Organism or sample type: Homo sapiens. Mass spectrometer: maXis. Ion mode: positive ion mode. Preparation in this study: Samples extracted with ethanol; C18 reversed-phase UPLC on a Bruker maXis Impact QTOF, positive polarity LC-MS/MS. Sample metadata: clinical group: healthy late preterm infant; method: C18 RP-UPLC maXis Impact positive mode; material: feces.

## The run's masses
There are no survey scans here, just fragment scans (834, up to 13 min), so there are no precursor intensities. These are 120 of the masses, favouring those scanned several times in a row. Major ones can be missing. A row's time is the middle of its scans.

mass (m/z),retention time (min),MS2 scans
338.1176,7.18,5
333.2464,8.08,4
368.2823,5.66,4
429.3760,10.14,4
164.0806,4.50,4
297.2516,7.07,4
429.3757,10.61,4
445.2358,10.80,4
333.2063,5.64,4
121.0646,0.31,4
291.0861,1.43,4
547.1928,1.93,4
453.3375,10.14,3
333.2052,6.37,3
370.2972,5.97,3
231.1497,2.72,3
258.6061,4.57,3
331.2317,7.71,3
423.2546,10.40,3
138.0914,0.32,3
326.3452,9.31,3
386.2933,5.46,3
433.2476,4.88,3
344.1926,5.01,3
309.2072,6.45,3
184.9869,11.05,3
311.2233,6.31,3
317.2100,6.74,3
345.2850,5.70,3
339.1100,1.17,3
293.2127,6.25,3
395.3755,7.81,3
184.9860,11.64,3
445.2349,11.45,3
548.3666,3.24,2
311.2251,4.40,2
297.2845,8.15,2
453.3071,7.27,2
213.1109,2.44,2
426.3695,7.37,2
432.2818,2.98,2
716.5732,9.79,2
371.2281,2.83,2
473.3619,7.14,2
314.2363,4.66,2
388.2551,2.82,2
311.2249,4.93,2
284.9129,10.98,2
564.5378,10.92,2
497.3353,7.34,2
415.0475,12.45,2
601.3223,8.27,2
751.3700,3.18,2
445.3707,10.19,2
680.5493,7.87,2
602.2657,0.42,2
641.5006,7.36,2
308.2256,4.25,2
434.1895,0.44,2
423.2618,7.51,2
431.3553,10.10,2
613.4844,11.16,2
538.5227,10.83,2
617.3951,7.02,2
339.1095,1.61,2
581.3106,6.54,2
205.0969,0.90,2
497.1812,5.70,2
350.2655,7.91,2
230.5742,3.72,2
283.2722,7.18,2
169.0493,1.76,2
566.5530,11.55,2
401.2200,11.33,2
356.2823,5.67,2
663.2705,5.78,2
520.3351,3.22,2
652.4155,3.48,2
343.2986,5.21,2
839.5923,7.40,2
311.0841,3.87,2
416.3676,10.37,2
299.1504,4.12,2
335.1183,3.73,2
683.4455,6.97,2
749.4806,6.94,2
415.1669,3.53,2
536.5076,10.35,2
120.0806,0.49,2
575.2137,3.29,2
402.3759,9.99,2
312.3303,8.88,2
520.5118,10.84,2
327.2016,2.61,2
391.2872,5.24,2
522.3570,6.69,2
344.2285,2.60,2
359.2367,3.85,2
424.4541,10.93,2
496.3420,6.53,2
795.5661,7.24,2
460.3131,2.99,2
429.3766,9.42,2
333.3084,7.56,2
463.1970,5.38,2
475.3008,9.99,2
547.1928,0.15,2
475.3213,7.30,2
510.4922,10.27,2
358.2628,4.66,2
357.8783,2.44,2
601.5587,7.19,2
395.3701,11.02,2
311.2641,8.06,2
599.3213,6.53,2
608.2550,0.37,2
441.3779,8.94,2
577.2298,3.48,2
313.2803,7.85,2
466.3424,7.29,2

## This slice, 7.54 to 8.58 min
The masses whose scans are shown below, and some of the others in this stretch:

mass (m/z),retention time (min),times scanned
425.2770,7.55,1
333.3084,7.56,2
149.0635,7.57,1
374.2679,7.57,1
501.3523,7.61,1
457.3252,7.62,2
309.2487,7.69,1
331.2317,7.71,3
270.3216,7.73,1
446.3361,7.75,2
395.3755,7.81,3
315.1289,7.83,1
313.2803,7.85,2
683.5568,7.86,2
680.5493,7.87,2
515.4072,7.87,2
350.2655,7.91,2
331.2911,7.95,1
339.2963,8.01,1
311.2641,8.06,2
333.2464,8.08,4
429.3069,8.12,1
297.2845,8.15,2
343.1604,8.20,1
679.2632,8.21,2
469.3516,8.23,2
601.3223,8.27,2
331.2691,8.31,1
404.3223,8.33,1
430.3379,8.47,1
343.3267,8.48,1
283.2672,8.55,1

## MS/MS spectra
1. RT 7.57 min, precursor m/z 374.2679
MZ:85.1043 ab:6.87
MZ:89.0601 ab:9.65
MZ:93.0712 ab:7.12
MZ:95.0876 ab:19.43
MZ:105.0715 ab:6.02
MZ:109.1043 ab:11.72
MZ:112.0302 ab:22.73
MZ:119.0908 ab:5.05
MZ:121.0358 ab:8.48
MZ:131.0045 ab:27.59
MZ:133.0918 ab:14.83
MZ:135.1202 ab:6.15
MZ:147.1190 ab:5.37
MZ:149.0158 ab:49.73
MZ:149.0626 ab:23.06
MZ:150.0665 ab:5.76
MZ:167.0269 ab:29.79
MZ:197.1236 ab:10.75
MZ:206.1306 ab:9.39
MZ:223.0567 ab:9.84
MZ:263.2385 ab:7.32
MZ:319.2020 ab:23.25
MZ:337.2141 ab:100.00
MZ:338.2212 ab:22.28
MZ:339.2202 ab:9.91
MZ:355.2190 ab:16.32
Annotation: Small ions: 95.0876 C7H11+, 93.0712 C7H9+, 89.0601 C4H9O2+. No formula scored well. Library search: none.

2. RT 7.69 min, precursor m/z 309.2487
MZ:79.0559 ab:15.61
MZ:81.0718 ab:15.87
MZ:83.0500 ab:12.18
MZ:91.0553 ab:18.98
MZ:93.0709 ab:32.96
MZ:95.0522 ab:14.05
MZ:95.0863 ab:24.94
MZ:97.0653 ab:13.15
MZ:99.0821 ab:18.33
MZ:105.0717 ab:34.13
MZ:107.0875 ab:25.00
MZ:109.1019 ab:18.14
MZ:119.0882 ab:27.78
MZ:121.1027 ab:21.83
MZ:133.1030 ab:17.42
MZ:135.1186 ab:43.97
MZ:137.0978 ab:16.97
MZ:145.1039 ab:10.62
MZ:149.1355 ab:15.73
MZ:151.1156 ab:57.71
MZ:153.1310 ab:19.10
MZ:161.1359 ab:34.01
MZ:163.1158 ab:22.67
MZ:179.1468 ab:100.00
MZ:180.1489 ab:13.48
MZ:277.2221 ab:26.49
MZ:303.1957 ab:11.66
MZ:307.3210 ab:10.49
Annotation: Losses from the precursor: CH4O to 277.2221. Small ions: 109.1019 C8H13+, 107.0875 C8H11+, 95.0863 C7H11+, 93.0709 C7H9+, 81.0718 C6H9+, 79.0559 C6H7+. No formula scored well. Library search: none.

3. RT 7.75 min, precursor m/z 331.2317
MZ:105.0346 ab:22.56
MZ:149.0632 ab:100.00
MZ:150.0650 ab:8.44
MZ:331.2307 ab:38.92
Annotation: Tentative formulas, best first: C18H35O3S+, score 0.27. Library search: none.

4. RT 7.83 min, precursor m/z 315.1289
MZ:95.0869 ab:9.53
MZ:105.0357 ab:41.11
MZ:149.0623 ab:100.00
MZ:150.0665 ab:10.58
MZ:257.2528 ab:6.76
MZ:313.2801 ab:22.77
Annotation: Best ion formula, uncertain: C18H19O5+. Much of the strong signal is not assigned to this ion.

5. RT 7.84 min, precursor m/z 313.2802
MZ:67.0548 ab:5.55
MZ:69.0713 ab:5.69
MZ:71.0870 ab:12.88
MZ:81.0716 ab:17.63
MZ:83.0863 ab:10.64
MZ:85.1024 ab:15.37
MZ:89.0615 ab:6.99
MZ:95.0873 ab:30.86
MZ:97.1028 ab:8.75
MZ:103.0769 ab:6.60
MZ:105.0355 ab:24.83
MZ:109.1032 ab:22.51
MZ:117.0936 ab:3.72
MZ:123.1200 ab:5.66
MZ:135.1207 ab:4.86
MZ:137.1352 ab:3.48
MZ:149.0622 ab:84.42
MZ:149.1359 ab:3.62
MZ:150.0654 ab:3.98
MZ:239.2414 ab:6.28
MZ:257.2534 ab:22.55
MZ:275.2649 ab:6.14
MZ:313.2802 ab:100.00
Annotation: Small ions: 109.1032 C8H13+, 97.1028 C7H13+, 95.0873 C7H11+, 89.0615 C4H9O2+, 85.1024 C6H13+, 83.0863 C6H11+, 81.0716 C6H9+, 71.0870 C5H11+, 69.0713 C5H9+. No formula scored well. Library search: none.

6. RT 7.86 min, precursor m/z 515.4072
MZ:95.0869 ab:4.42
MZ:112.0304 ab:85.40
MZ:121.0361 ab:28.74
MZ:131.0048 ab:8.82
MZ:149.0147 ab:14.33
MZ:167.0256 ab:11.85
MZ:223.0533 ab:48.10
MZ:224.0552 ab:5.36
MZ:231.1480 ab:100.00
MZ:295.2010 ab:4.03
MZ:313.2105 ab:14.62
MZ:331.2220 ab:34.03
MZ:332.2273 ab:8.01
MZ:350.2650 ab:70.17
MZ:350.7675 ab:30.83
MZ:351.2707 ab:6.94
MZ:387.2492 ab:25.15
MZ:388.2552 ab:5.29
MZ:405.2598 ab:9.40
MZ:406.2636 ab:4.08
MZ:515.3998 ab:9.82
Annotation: Tentative formulas, best first: C28H55N2O6+, score 0.16. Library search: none.

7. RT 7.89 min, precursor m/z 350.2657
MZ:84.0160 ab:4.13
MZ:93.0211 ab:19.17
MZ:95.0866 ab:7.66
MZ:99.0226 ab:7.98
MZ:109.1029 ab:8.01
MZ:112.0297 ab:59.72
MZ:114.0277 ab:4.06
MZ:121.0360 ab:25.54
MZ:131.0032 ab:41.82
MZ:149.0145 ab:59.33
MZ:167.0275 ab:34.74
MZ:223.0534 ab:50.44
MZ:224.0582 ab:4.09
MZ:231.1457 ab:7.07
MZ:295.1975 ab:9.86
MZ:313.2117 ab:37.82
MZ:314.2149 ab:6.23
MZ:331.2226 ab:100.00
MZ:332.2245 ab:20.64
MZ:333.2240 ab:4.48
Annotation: Small ions: 109.1029 C8H13+, 95.0866 C7H11+. No formula scored well. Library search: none.

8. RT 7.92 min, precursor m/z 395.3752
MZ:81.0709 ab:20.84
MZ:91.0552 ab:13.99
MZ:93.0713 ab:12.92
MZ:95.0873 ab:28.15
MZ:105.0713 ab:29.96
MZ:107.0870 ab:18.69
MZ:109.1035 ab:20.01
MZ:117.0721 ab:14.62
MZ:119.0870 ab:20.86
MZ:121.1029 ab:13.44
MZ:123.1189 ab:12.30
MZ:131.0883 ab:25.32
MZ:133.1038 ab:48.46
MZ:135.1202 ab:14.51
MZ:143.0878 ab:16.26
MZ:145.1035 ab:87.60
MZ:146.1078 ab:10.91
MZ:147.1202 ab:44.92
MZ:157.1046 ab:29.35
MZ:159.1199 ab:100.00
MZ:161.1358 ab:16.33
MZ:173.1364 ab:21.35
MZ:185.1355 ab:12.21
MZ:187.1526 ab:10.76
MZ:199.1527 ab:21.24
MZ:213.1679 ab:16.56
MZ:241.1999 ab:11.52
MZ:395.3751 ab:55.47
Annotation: Small ions: 123.1189 C9H15+, 121.1029 C9H13+, 107.0870 C8H11+, 95.0873 C7H11+, 93.0713 C7H9+, 81.0709 C6H9+. No formula scored well. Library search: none.

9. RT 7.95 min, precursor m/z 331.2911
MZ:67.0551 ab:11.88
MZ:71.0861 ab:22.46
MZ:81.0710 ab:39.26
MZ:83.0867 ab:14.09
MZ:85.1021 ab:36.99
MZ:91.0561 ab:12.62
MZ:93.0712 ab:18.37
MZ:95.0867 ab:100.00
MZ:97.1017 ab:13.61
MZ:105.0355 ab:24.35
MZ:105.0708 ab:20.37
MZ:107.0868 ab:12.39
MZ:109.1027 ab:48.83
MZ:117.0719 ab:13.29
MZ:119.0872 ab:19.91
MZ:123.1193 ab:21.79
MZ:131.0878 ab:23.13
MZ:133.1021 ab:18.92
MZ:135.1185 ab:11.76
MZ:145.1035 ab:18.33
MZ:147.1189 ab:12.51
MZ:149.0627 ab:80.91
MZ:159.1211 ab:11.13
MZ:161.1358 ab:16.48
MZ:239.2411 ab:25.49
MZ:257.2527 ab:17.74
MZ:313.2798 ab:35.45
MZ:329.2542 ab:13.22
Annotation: Losses from the precursor: H2O to 313.2798. Small ions: 109.1027 C8H13+, 107.0868 C8H11+, 97.1017 C7H13+, 95.0867 C7H11+, 93.0712 C7H9+, 85.1021 C6H13+, 83.0867 C6H11+, 81.0710 C6H9+, 71.0861 C5H11+, 67.0551 C5H7+. No formula scored well. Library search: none.

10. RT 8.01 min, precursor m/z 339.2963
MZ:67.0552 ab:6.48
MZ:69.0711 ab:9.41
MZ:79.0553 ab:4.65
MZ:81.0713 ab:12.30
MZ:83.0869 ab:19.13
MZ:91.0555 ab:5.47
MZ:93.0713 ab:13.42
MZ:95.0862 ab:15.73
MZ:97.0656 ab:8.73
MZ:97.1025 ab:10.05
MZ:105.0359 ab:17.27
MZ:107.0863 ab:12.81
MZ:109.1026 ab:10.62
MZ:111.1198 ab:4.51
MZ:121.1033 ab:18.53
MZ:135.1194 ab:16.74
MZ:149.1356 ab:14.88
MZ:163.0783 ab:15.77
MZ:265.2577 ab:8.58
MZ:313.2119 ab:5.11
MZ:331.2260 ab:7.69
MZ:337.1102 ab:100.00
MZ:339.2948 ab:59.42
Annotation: Small ions: 121.1033 C9H13+, 109.1026 C8H13+, 107.0863 C8H11+, 97.1025 C7H13+, 93.0713 C7H9+, 83.0869 C6H11+, 81.0713 C6H9+, 69.0711 C5H9+, 67.0552 C5H7+. No formula scored well. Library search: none.

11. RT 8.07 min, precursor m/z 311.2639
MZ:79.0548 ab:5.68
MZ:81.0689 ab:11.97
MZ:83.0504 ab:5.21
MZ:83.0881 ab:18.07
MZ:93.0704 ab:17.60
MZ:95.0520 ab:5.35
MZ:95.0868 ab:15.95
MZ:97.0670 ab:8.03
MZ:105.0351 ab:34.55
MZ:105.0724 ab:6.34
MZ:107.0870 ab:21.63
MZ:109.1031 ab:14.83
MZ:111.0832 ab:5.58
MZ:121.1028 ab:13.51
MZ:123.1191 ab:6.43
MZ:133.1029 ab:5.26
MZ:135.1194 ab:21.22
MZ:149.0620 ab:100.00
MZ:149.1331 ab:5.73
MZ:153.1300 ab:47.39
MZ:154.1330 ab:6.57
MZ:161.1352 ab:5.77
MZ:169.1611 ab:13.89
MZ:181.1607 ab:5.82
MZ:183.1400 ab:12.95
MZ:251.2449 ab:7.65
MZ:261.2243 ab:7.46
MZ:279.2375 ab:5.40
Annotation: Small ions: 169.1611 C11H21O+, 109.1031 C8H13+, 107.0870 C8H11+, 95.0868 C7H11+. No formula scored well. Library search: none.

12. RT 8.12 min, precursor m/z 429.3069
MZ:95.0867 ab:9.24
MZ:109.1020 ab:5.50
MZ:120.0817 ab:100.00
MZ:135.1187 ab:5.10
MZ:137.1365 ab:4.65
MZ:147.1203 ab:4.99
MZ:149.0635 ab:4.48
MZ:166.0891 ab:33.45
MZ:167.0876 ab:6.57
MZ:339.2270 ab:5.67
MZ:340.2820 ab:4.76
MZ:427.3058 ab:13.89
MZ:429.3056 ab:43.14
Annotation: Small ions: 135.1187 C10H15+, 109.1020 C8H13+, 95.0867 C7H11+. No formula scored well. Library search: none.

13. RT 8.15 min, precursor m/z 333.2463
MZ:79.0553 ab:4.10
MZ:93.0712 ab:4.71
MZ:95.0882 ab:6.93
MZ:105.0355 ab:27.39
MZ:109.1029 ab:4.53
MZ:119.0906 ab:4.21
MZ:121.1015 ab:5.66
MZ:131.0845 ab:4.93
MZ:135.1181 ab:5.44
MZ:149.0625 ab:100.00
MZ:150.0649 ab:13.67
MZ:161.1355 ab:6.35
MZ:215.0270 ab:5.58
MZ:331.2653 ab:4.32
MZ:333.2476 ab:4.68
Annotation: Best ion formula, uncertain: C21H33O3+. This scan alone may not settle the call. Much of the strong signal is not assigned to this ion.

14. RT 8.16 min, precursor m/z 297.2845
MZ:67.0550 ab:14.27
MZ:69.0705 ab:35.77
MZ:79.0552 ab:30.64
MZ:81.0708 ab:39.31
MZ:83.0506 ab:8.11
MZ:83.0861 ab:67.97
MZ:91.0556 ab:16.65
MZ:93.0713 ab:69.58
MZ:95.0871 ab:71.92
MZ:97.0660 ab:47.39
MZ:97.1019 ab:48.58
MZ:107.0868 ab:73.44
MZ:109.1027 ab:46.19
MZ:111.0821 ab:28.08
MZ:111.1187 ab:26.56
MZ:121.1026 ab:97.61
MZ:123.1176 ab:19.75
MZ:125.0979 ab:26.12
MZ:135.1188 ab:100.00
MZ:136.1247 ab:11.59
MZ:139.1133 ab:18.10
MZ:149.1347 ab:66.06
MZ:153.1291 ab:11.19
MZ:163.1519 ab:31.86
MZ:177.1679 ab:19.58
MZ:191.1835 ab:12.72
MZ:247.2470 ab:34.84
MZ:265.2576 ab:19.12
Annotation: Losses from the precursor: CH4O to 265.2576. Small ions: 97.1019 C7H13+, 95.0871 C7H11+, 93.0713 C7H9+, 83.0861 C6H11+, 81.0708 C6H9+, 79.0552 C6H7+, 69.0705 C5H9+, 67.0550 C5H7+. No formula scored well. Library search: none.

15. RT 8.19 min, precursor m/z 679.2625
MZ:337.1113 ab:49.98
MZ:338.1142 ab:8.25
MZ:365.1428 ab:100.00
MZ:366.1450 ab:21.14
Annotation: Tentative formulas, best first: C33H43O15+, score 0.40. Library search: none.

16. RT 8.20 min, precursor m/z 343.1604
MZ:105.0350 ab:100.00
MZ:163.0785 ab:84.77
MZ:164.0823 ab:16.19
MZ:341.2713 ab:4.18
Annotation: [M+H]+ of C20H22O5; best candidate, uncertain: Di(propylene glycol) dibenzoate, CC(COCC(C)OC(=O)c1ccccc1)OC(=O)c1ccccc1.

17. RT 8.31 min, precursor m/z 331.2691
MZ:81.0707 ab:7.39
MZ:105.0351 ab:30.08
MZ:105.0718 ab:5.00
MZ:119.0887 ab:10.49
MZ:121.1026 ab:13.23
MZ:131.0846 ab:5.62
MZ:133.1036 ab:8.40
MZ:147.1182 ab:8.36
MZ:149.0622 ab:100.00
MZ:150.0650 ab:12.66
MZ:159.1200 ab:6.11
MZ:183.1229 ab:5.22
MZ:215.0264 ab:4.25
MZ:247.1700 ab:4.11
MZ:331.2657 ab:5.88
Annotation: Tentative formulas, best first: C19H39O2S+, score 0.65. If right, neutral C19H38O2S, [M+H]+. Under C19H39O2S+: assigned product ions: 159.1200 C9H19S+, 149.0622 C6H13O2S+, 147.1182 C11H15+, 133.1036 C7H17S+, 121.1026 C9H13+, 119.0887 C6H15S+, 81.0707 C6H9+. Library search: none.

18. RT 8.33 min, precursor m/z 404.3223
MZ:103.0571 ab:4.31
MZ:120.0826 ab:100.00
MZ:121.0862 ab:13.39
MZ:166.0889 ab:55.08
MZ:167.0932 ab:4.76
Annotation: Likely Phe-C16:0, CCCCCCCCCCCCCCCC(=O)NC(Cc1ccccc1)C(=O)O or a close isomer (C25H41NO3, [M+H]+). Estimated probability 0.83.
Peak assignments:
  120.0826: C8H10N+

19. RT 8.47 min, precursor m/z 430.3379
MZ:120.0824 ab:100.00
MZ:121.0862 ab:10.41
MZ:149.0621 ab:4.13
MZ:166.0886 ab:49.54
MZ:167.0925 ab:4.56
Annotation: Ion C27H44NO3+, likely [M+H]+ of C27H43NO3; structure open. Estimated probability 1.00.
Peak assignments:
  120.0824: C8H10N+

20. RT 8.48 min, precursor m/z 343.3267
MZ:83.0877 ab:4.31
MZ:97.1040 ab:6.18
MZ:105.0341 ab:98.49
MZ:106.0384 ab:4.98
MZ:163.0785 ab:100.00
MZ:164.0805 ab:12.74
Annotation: Best ion formula, uncertain: C21H43O3+. This scan alone may not settle the call. Much of the strong signal is not assigned to this ion.

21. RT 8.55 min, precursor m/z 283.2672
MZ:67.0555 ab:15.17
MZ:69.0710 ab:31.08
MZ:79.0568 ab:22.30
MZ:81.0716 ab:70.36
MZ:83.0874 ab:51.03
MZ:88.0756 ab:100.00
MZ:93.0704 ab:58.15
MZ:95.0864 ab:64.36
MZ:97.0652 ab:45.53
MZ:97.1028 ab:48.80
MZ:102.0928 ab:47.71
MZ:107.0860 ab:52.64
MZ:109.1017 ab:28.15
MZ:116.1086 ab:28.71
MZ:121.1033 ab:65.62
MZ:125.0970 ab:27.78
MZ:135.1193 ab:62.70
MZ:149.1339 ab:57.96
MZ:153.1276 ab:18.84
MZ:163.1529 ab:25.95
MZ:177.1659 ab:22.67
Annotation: Ion C18H35O2+, likely [M+H]+ of C18H34O2; structure open. Estimated probability 0.77.
Peak assignments:
  67.0555: C5H7+
  69.0710: C5H9+
  81.0716: C6H9+
  83.0874: C6H11+
  93.0704: C7H9+
  95.0864: C7H11+ (loss of C11H24O2)
  97.0652: C6H9O+ (loss of C12H26O)
  97.1028: C7H13+ (loss of C11H22O2)
  107.0860: C8H11+
  109.1017: C8H13+ (loss of C10H22O2)
  121.1033: C9H13+
  125.0970: C8H13O+ (loss of C10H22O)
  149.1339: C11H17+
  153.1276: C10H17O+ (loss of C8H18O)

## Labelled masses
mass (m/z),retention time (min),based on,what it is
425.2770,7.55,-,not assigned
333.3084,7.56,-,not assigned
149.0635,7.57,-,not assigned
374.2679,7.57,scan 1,not assigned
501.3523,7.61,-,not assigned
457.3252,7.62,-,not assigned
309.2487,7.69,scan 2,not assigned
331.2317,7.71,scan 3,not assigned
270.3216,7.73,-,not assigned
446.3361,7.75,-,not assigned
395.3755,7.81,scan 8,not assigned
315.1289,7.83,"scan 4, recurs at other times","tentatively C18H19O5+ (the spectrum may be mixed) (perhaps background, or a peak's tail)"
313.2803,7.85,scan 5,not assigned
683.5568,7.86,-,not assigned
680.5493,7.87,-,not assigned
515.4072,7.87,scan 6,not assigned
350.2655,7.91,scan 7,not assigned
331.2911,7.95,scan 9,not assigned
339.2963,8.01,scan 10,not assigned
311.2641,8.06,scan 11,not assigned
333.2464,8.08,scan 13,tentatively C21H33O3+ (the spectrum may be mixed)
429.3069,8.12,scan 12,not assigned
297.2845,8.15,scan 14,not assigned
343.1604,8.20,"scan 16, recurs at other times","tentatively Di(propylene glycol) dibenzoate, C20H22O5 [M+H]+, usually a lab contaminant (perhaps background, or a peak's tail)"
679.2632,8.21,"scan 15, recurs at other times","not assigned (perhaps background, or a peak's tail)"
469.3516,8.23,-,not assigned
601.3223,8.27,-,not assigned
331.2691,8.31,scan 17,not assigned
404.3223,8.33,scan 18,"likely Phe-C16:0 or an isomer, C25H41NO3 [M+H]+"
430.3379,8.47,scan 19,probably C27H43NO3 [M+H]+
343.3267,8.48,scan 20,tentatively C21H43O3+ (the spectrum may be mixed)
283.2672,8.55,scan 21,probably C18H34O2 [M+H]+